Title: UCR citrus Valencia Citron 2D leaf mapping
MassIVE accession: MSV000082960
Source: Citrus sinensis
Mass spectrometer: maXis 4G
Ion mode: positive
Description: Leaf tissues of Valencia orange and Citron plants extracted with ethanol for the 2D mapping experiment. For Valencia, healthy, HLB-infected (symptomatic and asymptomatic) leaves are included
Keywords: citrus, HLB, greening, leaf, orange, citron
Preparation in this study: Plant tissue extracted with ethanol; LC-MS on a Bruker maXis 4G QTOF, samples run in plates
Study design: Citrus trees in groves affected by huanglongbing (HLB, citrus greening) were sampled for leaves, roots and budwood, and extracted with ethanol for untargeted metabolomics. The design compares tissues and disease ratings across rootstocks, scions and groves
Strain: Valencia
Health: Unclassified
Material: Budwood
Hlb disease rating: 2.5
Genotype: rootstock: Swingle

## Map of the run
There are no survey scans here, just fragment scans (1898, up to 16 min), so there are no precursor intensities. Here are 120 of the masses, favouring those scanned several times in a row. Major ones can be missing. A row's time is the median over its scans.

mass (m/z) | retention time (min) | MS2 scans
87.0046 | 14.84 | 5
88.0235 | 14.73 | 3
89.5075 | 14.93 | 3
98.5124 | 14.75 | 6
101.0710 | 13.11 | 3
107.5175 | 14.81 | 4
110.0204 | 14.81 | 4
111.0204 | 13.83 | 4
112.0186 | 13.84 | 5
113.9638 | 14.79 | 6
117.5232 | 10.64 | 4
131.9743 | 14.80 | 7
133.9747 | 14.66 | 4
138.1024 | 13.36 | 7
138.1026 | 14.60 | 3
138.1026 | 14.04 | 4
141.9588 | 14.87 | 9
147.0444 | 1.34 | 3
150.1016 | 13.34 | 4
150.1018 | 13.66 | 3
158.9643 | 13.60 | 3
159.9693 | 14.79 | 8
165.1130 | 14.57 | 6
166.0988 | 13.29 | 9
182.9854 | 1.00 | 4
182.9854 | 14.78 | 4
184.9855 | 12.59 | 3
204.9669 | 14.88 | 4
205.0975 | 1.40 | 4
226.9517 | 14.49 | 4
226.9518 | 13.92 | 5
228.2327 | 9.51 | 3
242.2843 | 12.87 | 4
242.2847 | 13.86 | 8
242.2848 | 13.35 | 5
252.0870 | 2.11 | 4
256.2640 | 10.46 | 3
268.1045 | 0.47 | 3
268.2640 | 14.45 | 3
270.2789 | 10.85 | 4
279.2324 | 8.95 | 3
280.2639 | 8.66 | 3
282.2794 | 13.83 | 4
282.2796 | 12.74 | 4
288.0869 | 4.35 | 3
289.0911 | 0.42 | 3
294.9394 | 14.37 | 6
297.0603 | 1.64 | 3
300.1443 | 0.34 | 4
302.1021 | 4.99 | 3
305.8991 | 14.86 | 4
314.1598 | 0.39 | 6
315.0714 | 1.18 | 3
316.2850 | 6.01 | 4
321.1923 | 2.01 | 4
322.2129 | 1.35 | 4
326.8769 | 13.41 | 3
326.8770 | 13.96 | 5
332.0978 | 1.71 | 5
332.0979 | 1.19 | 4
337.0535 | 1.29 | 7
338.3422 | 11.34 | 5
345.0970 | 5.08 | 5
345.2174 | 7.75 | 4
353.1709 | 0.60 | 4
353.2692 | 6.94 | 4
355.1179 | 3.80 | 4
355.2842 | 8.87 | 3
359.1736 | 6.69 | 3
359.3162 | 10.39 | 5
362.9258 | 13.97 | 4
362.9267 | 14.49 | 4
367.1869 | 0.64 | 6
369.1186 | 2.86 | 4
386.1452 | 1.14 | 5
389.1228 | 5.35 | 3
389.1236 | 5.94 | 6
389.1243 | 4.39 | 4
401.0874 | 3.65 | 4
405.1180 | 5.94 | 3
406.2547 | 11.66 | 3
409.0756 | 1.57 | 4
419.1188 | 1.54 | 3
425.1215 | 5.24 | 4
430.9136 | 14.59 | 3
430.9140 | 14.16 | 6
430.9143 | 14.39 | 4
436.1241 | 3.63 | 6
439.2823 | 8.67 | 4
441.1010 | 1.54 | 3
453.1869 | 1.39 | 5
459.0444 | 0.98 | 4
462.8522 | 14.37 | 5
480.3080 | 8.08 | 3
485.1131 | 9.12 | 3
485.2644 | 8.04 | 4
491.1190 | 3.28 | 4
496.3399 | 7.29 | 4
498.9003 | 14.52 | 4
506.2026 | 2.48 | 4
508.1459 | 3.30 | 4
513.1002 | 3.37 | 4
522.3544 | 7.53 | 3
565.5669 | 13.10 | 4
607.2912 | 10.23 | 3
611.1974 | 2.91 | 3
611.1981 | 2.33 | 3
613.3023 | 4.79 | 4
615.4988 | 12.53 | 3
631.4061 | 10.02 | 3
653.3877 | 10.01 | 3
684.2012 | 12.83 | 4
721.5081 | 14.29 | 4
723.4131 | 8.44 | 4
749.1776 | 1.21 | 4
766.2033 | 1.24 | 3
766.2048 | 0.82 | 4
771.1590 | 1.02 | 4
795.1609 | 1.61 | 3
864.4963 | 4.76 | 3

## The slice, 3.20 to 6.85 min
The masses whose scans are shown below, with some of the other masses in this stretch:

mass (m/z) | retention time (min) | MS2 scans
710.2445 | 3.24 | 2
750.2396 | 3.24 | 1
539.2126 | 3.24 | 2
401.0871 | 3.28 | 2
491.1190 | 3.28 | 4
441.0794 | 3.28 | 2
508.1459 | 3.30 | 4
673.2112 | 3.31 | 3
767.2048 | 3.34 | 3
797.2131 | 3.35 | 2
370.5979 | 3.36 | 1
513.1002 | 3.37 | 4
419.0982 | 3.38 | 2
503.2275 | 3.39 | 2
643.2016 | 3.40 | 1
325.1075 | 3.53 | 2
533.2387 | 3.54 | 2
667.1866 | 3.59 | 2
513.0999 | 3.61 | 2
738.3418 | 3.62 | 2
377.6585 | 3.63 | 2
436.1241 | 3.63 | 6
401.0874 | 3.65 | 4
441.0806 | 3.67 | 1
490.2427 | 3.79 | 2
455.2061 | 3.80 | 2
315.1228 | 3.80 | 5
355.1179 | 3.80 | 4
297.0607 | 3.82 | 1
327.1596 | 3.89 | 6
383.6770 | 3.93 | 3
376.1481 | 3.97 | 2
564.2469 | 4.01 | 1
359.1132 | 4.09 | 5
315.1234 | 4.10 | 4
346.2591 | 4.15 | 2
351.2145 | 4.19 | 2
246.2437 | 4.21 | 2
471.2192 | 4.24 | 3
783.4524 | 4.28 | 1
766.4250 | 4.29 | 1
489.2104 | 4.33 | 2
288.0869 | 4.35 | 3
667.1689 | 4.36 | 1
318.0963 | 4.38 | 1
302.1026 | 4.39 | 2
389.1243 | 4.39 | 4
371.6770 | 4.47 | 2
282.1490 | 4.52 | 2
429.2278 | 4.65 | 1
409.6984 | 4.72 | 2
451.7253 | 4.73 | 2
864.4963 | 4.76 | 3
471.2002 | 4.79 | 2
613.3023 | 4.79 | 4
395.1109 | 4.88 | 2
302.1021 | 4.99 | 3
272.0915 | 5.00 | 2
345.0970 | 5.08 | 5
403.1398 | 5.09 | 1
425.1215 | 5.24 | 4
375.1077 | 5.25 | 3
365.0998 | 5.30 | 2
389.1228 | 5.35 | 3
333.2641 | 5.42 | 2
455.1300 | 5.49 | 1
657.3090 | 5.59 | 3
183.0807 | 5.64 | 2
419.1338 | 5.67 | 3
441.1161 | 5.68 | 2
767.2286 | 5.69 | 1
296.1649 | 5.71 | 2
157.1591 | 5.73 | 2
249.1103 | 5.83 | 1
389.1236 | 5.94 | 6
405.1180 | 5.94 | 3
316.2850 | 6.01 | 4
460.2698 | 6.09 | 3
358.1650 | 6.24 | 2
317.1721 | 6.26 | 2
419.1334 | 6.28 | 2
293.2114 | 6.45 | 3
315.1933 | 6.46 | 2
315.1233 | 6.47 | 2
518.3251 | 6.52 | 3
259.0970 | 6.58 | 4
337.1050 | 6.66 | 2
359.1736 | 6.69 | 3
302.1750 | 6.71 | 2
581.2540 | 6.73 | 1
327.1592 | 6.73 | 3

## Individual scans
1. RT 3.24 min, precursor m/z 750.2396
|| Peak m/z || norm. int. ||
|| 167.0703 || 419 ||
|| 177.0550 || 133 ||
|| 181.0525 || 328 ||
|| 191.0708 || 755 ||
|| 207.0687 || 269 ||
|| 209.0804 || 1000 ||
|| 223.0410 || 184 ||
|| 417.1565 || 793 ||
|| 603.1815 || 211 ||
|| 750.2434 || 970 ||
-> Ranked ion formulas (unconfirmed): C38H40NO15+, score 0.15.

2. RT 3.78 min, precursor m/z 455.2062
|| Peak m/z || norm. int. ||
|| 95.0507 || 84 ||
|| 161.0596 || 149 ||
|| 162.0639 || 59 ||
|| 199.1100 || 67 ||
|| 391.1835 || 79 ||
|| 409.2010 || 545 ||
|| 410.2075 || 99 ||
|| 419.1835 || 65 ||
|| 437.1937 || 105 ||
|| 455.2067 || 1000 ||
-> Best ion formula, uncertain: C26H31O7+. Confidence 0.84.
Peak formulas, by exact mass:
161.0596 C10H9O2+
199.1100 C14H15O+
409.2010 C25H29O5+ (loss of CH2O2)
419.1835 C26H27O5+ (loss of 2 H2O)
437.1937 C26H29O6+ (loss of H2O)
455.2067 precursor

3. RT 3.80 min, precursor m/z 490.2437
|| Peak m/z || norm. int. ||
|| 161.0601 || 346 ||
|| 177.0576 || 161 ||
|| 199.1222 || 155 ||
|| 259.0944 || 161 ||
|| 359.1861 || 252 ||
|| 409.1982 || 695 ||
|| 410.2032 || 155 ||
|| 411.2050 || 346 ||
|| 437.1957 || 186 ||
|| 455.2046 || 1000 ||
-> Best ion formula, uncertain: C26H36NO8+. This scan alone may not settle the call. Confidence 0.78.
Peak formulas, by exact mass:
161.0601 C10H9O2+
259.0944 C15H15O4+
359.1861 C21H27O5+
409.1982 C25H29O5+
437.1957 C26H29O6+ (loss of 2 H2O + NH3)
455.2046 C26H31O7+ (loss of H2O + NH3)

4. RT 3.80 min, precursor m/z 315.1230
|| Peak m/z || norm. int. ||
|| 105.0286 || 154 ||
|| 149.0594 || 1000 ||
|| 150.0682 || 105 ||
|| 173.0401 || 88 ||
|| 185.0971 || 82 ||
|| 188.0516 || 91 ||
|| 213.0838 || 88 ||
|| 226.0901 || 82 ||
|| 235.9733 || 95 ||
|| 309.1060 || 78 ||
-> Tentatively Diethylene glycol dibenzoate, O=C(OCCOCCOC(=O)c1ccccc1)c1ccccc1 or a related isomer (C18H18O5, [M+H]+). Confidence 0.58.
Peak formulas, by exact mass:
149.0594 C9H9O2+
185.0971 C13H13O+
Possible structures for C18H18O5 [M+H]+ (probability):
Diethylene glycol dibenzoate, O=C(OCCOCCOC(=O)c1ccccc1)c1ccccc1: 43%
something else: 57%

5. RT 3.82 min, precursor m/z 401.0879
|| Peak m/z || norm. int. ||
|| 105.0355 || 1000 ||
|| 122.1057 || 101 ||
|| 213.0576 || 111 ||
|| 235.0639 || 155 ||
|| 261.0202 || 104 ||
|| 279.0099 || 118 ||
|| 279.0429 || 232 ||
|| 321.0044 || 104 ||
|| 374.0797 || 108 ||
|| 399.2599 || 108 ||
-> Best ion formula, uncertain: C20H17O9+. Another ion of the same compound would help confirm this. Some main peaks are unassigned, so the spectrum may be mixed.

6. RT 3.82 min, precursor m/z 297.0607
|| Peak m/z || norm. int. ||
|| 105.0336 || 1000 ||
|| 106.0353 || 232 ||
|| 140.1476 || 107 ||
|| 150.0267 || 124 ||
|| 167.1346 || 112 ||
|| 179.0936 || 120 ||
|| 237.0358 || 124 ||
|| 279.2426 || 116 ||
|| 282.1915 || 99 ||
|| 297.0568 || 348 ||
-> Best ion formula, uncertain: C13H13O8+. May be an in-source fragment. Confidence 0.65.
Peak formulas, by exact mass:
105.0336 C7H5O+

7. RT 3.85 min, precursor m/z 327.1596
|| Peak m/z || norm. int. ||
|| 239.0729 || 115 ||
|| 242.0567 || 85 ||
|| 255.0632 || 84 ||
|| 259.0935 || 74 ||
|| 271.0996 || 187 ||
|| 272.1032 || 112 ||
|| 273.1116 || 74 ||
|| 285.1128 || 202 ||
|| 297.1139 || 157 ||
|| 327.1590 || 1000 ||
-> C20H23O4+; most likely C20H22O4 as [M+H]+. No structure assigned.

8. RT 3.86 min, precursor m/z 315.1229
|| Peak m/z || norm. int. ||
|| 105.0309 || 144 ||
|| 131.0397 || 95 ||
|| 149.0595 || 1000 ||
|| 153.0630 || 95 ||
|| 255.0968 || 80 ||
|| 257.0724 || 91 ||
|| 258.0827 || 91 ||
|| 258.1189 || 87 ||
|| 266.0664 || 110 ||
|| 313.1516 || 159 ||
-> [M+H]+ of C18H18O5, probably Diethylene glycol dibenzoate, O=C(OCCOCCOC(=O)c1ccccc1)c1ccccc1. Confidence 0.72.
Peak formulas, by exact mass:
149.0595 C9H9O2+
Possible structures for C18H18O5 [M+H]+ (probability):
Diethylene glycol dibenzoate, O=C(OCCOCCOC(=O)c1ccccc1)c1ccccc1: 72%
something else: 28%

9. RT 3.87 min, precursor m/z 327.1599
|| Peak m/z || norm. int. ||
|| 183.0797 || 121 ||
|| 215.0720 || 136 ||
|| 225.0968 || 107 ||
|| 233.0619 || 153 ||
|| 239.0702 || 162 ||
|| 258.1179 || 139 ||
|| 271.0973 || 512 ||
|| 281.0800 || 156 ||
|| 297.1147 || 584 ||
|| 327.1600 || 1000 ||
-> C20H23O4+; most likely C20H22O4 as [M+H]+. No structure assigned.

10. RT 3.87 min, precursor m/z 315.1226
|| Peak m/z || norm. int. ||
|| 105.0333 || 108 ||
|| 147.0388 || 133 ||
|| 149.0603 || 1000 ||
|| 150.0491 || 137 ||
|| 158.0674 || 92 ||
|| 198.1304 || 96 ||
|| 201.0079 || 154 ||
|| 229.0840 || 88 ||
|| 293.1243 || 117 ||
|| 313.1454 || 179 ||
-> [M+H]+ of C18H18O5, probably Diethylene glycol dibenzoate, O=C(OCCOCCOC(=O)c1ccccc1)c1ccccc1. This scan alone may not settle the call. Confidence 0.87.
Peak formulas, by exact mass:
105.0333 C7H5O+ benzoyl
149.0603 C9H9O2+
229.0840 C14H13O3+ (loss of C4H6O2)
Possible structures for C18H18O5 [M+H]+ (probability):
Diethylene glycol dibenzoate, O=C(OCCOCCOC(=O)c1ccccc1)c1ccccc1: 87%
something else: 13%

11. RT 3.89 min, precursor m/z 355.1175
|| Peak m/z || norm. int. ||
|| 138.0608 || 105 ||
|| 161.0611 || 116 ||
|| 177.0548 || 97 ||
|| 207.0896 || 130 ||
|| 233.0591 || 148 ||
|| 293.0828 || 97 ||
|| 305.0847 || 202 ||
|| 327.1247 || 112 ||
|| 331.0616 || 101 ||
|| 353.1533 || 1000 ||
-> Best ion formula, uncertain: C20H19O6+. Some main peaks are unassigned, so the spectrum may be mixed.

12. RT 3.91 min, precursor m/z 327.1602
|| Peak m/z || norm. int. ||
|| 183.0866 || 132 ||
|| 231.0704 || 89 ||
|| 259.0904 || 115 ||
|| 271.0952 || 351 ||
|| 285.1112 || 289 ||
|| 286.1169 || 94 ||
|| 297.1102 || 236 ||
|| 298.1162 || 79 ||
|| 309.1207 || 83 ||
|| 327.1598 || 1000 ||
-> Best ion formula, uncertain: C20H23O4+.

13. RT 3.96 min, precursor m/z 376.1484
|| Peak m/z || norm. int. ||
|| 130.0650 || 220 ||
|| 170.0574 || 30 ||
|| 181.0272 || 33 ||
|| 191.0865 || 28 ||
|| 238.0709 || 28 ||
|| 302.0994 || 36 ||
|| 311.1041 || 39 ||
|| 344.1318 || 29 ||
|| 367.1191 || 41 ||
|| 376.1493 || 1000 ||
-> Best ion formula, uncertain: C22H22N3OS+. This scan alone may not settle the call.

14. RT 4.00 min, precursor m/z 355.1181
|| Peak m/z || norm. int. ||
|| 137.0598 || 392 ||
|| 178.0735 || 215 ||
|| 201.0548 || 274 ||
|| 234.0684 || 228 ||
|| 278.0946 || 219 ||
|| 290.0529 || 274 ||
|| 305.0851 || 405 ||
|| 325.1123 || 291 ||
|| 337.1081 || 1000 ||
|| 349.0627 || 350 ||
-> Best ion formula, uncertain: C20H19O6+. Some main peaks are unassigned, so the spectrum may be mixed.

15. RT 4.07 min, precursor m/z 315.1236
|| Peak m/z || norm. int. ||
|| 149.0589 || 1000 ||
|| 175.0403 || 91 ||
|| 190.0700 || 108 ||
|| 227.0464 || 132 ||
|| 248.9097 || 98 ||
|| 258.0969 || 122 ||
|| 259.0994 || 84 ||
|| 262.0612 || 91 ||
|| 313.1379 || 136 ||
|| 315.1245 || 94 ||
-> Best ion formula, uncertain: C18H19O5+. This scan alone may not settle the call. Confidence 0.77.
Peak formulas, by exact mass:
149.0589 C9H9O2+
175.0403 C10H7O3+
315.1245 precursor

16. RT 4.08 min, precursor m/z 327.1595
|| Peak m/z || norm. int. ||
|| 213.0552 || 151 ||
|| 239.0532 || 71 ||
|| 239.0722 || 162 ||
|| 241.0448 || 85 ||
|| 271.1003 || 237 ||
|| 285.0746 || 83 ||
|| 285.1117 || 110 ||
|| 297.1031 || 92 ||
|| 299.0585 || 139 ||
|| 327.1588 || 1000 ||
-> Best ion formula, uncertain: C20H23O4+. This scan alone may not settle the call.

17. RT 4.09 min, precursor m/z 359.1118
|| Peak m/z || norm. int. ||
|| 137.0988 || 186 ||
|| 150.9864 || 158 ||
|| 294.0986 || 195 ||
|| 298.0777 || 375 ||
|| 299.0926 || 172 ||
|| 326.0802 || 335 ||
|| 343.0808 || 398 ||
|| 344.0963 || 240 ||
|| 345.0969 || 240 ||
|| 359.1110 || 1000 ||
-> Best ion formula, uncertain: C19H19O7+.

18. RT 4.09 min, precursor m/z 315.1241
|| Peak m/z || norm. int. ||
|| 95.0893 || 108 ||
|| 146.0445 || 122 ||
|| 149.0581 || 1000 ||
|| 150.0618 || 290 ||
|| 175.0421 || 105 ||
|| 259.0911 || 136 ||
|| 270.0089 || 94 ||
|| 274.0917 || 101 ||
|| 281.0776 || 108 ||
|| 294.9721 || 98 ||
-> Best ion formula, uncertain: C18H19O5+. This scan alone may not settle the call. Some main peaks are unassigned, so the spectrum may be mixed.

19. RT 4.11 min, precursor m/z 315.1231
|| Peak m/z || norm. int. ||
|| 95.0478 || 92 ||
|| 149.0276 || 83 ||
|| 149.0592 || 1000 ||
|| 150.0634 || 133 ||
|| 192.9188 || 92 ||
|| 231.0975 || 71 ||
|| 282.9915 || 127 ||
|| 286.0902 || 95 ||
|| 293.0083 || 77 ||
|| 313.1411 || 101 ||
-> Best ion formula, uncertain: C18H19O5+. Confidence 0.74.
Peak formulas, by exact mass:
95.0478 C6H7O+
149.0592 C9H9O2+

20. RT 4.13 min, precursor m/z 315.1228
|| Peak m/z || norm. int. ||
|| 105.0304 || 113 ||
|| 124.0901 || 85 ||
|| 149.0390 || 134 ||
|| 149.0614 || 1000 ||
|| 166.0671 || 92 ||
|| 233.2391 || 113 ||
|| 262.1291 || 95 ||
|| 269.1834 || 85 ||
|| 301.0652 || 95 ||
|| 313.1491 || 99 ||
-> Best ion formula, uncertain: C18H19O5+. This scan alone may not settle the call. Some main peaks are unassigned, so the spectrum may be mixed.

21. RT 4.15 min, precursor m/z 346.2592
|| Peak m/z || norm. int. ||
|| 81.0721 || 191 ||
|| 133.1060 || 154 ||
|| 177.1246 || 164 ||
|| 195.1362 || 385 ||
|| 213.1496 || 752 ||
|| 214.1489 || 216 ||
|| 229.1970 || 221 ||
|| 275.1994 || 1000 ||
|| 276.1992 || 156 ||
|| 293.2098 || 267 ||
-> Best ion formula, uncertain: C18H36NO5+. Confidence 0.60.
Peak formulas, by exact mass:
213.1496 C12H21O3+
229.1970 C17H25+
275.1994 C18H27O2+
293.2098 C18H29O3+ (loss of 2 H2O + NH3)

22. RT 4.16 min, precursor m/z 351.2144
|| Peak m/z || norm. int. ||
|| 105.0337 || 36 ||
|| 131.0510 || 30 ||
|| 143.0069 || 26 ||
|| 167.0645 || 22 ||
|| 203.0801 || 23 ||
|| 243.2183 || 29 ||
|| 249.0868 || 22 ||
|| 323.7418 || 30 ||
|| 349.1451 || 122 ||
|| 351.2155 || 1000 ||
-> Best ion formula, uncertain: C18H32NaO5+. Another ion of the same compound would help confirm this.

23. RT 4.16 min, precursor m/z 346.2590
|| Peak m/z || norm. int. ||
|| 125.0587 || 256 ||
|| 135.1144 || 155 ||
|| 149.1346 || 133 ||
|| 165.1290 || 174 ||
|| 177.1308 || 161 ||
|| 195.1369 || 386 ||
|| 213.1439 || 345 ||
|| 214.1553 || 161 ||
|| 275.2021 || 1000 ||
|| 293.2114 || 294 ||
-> C18H36NO5+; most likely C18H32O5 as [M+NH4]+. No structure assigned. Confidence 0.81.
Peak formulas, by exact mass:
125.0587 C7H9O2+
165.1290 C11H17O+
275.2021 C18H27O2+
293.2114 C18H29O3+ (loss of 2 H2O + NH3)

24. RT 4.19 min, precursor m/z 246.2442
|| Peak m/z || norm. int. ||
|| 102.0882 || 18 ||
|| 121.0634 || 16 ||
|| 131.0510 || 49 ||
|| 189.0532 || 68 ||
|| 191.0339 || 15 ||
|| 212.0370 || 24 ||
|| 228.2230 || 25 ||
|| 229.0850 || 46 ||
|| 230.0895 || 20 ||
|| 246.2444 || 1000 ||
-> Best ion formula, uncertain: C14H32NO2+. This scan alone may not settle the call.

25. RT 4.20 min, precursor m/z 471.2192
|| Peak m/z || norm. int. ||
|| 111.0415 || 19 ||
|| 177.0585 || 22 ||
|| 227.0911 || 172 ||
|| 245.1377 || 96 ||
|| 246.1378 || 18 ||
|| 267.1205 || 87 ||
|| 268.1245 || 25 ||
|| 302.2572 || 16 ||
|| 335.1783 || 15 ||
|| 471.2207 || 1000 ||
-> Best ion formula, uncertain: C21H36NaO10+. This scan alone may not settle the call. Confidence 0.85.
Peak formulas, by exact mass:
111.0415 C4H8NaO2+
471.2207 precursor

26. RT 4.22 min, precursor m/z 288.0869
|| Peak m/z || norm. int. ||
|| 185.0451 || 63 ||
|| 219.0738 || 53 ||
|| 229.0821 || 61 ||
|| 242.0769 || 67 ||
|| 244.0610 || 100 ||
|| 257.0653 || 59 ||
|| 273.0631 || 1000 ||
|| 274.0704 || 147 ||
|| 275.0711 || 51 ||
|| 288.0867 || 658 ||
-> C15H14NO5+; most likely C15H13NO5 as [M+H]+. No structure assigned. This scan alone may not settle the call. Confidence 0.86.
Peak formulas, by exact mass:
185.0451 C8H9O5+
244.0610 C13H10NO4+ (loss of C2H4O)
274.0704 C14H12NO5+ (loss of CH2)
288.0867 precursor

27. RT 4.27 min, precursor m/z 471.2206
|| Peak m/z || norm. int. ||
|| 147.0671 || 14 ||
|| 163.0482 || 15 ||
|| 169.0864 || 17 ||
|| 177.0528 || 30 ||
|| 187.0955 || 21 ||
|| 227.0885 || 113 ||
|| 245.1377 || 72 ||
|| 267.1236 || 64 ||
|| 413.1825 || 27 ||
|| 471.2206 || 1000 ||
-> C21H36NaO10+; most likely C21H36O10 as [M+Na]+. No structure assigned. This scan alone may not settle the call. Confidence 0.92.
Peak formulas, by exact mass:
169.0864 C9H13O3+
177.0528 C8H10NaO3+
227.0885 C9H16NaO5+
267.1236 C14H19O5+
471.2206 precursor

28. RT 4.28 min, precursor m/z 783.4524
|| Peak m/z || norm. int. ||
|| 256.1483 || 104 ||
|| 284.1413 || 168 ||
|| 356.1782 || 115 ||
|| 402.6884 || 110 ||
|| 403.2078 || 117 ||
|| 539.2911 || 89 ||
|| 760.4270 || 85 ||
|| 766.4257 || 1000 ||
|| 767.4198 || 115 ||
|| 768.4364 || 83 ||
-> Best ion formula, uncertain: C38H59N10O8+. Another ion of the same compound would help confirm this. Confidence 0.76.
Peak formulas, by exact mass:
766.4257 C38H56N9O8+ (loss of NH3)
767.4198 C37H55N10O8+ (loss of CH4)

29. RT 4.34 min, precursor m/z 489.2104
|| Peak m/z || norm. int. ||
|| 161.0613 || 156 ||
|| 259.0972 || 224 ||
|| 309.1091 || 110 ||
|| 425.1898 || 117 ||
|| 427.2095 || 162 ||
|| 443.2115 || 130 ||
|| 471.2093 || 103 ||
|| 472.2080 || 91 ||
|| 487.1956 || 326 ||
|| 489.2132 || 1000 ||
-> Best ion formula, uncertain: C26H33O9+. This scan alone may not settle the call.

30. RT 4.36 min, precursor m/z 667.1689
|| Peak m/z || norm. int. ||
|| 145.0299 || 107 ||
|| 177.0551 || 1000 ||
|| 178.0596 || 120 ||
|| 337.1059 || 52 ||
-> Best ion formula, uncertain: C33H31O15+. Confidence 0.60.
Peak formulas, by exact mass:
145.0299 C9H5O2+
177.0551 C10H9O3+
337.1059 C20H17O5+

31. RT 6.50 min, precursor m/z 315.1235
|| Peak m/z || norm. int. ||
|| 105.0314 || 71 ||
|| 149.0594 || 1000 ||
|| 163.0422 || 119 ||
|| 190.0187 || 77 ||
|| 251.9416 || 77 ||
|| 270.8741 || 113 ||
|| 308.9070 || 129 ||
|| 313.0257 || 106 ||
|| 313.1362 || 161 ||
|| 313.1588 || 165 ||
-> C18H19O5+; most likely C18H18O5 as [M+H]+. No structure assigned. This scan alone may not settle the call. Confidence 0.74.
Peak formulas, by exact mass:
149.0594 C9H9O2+
Possible structures for C18H18O5 [M+H]+ (probability):
Diethylene glycol dibenzoate, O=C(OCCOCCOC(=O)c1ccccc1)c1ccccc1: 27%
something else: 73%

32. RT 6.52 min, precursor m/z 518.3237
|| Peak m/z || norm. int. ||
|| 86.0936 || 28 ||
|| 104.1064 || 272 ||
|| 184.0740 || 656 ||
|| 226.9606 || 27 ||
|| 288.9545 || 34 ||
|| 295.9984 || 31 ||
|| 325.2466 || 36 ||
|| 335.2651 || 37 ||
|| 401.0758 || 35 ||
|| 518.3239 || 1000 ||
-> [M+H]+ of LPC 18:3, C26H48NO7P (rule-based lipid annotation). The chain is known only by its carbons and double bonds.
Peak formulas, by exact mass:
104.1064 C5H14NO+
184.0740 C5H15NO4P+

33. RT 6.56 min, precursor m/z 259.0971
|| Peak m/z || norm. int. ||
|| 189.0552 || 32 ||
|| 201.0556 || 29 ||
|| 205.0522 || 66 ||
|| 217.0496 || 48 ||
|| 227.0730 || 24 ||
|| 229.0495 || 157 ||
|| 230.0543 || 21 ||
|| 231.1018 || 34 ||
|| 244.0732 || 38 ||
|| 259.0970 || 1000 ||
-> C15H15O4+; most likely C15H14O4 as [M+H]+. No structure assigned. Confidence 0.71.
Peak formulas, by exact mass:
189.0552 C11H9O3+ (loss of C4H6O)
201.0556 C12H9O3+ (loss of C3H6O)
217.0496 C12H9O4+ (loss of C3H6)
229.0495 C13H9O4+ (loss of C2H6)
231.1018 C14H15O3+ (loss of CO)
259.0970 precursor

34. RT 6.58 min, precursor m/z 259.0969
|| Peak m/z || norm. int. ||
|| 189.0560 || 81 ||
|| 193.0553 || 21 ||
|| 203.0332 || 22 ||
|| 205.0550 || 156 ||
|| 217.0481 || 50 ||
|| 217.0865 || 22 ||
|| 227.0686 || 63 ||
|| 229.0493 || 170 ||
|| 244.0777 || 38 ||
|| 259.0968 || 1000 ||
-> C15H15O4+; most likely C15H14O4 as [M+H]+. No structure assigned. Confidence 0.77.
Peak formulas, by exact mass:
189.0560 C11H9O3+ (loss of C4H6O)
203.0332 C11H7O4+ (loss of C4H8)
217.0481 C12H9O4+ (loss of C3H6)
217.0865 C13H13O3+ (loss of C2H2O)
227.0686 C14H11O3+ (loss of CH4O)
229.0493 C13H9O4+ (loss of C2H6)
259.0968 precursor

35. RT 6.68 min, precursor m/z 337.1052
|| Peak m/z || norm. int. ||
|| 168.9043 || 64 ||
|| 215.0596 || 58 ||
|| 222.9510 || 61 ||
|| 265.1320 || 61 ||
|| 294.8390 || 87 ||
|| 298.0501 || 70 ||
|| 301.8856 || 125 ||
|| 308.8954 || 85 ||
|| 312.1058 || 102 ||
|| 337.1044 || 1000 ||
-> Best ion formula, uncertain: C18H18NaO5+. This scan alone may not settle the call.

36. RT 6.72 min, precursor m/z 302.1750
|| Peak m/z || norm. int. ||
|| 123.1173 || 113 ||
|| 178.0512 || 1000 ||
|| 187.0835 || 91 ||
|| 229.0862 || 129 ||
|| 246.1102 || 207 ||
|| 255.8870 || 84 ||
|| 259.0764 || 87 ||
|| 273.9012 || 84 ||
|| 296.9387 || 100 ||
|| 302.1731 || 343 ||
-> C18H24NO3+; most likely C18H23NO3 as [M+H]+. No structure assigned. Confidence 0.77.
Peak formulas, by exact mass:
123.1173 C9H15+
178.0512 C9H8NO3+
229.0862 C14H13O3+ (loss of C4H11N)
302.1731 precursor

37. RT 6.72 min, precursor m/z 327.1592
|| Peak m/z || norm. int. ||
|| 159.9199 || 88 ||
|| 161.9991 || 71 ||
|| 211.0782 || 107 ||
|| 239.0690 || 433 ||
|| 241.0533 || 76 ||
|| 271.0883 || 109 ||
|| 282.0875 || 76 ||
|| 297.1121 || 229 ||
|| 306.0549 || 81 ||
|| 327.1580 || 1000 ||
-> Best ion formula, uncertain: C20H23O4+.

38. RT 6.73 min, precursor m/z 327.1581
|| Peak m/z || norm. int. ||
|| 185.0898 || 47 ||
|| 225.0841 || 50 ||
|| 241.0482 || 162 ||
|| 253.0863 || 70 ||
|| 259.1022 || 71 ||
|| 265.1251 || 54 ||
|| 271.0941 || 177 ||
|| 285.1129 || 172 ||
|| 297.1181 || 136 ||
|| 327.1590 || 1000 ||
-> C20H23O4+; most likely C20H22O4 as [M+H]+. No structure assigned.

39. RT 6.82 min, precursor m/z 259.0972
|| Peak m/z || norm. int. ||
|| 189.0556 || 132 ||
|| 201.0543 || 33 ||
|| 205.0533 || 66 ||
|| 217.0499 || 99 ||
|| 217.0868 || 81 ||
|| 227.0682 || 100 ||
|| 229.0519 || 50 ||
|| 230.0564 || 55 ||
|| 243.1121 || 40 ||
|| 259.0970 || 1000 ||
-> C15H15O4+; most likely C15H14O4 as [M+H]+. No structure assigned.

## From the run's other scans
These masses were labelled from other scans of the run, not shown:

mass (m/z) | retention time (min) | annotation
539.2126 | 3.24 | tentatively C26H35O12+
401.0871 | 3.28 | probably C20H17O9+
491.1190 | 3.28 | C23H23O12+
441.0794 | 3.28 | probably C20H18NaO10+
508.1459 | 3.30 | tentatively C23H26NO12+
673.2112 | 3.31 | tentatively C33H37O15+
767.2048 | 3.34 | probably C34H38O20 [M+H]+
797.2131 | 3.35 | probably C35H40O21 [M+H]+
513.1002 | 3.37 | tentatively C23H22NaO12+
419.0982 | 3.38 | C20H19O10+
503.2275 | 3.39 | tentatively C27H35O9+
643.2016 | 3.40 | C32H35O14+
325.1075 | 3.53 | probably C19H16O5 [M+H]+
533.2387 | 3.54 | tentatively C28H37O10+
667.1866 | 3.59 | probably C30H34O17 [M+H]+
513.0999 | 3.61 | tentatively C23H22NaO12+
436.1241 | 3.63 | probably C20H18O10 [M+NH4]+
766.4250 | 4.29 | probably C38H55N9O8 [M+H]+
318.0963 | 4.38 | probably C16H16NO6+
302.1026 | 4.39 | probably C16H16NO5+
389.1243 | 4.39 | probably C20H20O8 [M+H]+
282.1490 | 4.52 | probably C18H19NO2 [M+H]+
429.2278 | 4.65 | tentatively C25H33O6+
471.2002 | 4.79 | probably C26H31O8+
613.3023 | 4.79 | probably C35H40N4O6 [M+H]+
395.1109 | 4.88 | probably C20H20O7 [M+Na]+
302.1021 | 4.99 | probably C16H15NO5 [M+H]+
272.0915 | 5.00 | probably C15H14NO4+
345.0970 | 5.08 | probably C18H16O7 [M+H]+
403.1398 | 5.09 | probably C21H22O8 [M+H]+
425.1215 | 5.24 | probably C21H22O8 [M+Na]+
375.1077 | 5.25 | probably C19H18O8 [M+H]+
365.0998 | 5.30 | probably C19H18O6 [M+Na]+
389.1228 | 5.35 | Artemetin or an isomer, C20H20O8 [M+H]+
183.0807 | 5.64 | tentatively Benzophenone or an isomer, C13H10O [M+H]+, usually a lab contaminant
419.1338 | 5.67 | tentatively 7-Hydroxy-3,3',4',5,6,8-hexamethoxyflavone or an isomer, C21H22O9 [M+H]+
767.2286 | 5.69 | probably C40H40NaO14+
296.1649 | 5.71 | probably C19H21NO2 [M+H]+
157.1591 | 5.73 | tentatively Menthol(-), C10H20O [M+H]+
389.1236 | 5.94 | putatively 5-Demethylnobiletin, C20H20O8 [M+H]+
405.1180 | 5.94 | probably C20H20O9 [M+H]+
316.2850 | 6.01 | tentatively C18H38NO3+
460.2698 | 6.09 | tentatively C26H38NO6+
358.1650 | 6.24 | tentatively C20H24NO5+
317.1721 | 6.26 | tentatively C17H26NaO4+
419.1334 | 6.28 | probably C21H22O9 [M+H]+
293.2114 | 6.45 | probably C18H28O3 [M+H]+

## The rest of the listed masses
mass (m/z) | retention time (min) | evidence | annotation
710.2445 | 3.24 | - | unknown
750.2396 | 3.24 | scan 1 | unknown
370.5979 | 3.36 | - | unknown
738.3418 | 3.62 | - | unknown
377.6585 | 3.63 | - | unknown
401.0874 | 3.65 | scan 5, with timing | probably [M+H-H2O]+ of the molecule that gives 436.1241 (C20H18O10)
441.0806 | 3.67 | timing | probably [M+Na]+ of the molecule that gives 436.1241 (C20H18O10)
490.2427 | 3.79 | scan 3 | tentatively C26H36NO8+
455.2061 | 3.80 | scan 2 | tentatively C26H31O7+
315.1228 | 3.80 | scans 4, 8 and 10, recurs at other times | likely Diethylene glycol dibenzoate, C18H18O5 [M+H]+, usually a lab contaminant (perhaps background, or a peak's tail)
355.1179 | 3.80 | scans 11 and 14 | tentatively C20H19O6+ (the spectrum may be mixed)
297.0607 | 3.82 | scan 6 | tentatively C13H13O8+
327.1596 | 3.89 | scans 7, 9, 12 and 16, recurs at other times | probably C20H22O4 [M+H]+ (perhaps background, or a peak's tail)
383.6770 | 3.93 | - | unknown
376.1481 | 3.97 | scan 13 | tentatively C22H22N3OS+
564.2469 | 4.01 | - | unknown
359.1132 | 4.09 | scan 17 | tentatively C19H19O7+
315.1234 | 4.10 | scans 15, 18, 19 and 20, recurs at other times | tentatively C18H19O5+ (perhaps background, or a peak's tail)
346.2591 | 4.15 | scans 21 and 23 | probably C18H32O5 [M+NH4]+
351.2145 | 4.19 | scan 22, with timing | probably [M+Na]+ of the molecule that gives 346.2591 (C18H32O5)
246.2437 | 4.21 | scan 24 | tentatively C14H32NO2+
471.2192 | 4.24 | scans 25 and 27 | probably C21H36O10 [M+Na]+
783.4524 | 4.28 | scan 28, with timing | probably [M+NH4]+ of the molecule that gives 766.4250 (C38H55N9O8)
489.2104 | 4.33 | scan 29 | tentatively C26H33O9+
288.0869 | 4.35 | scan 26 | probably C15H13NO5 [M+H]+
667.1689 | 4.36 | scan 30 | tentatively C33H31O15+
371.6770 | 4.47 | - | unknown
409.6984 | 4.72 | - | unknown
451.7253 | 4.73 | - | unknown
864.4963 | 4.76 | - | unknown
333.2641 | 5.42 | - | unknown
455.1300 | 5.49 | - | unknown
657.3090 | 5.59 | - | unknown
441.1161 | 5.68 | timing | probably [M+Na]+ of the molecule that gives 419.1338 (tentatively 7-Hydroxy-3,3',4',5,6,8-hexamethoxyflavone or an isomer)
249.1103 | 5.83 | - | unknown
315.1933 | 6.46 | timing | probably [M+Na]+ of the molecule that gives 293.2114 (C18H28O3)
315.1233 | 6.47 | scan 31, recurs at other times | probably C18H18O5 [M+H]+ (perhaps background, or a peak's tail)
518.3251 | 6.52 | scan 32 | LPC 18:3, C26H48NO7P [M+H]+
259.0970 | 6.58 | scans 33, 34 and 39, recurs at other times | probably C15H14O4 [M+H]+ (perhaps background, or a peak's tail)
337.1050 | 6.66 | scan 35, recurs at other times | tentatively C18H18NaO5+ (perhaps background, or a peak's tail)
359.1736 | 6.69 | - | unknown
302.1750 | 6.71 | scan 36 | probably C18H23NO3 [M+H]+
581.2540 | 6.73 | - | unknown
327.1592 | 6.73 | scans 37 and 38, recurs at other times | probably C20H22O4 [M+H]+ (perhaps background, or a peak's tail)

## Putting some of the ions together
- At 3.63 min, 3 masses probably come from one molecule, C20H18O10: 436.1241 [M+NH4]+, 441.0806 [M+Na]+ and 401.0874 [M+H-H2O]+.
- At 4.15 min, 2 masses probably come from one molecule, C18H32O5: 346.2591 [M+NH4]+ and 351.2145 [M+Na]+.
- At 4.29 min, 2 masses probably come from one molecule, C38H55N9O8: 766.4250 [M+H]+ and 783.4524 [M+NH4]+.
- At 5.67 min, 2 masses probably come from one molecule, tentatively 7-Hydroxy-3,3',4',5,6,8-hexamethoxyflavone or an isomer (C21H22O9): 419.1338 [M+H]+ and 441.1161 [M+Na]+.
- At 6.45 min, 2 masses probably come from one molecule, C18H28O3: 293.2114 [M+H]+ and 315.1933 [M+Na]+.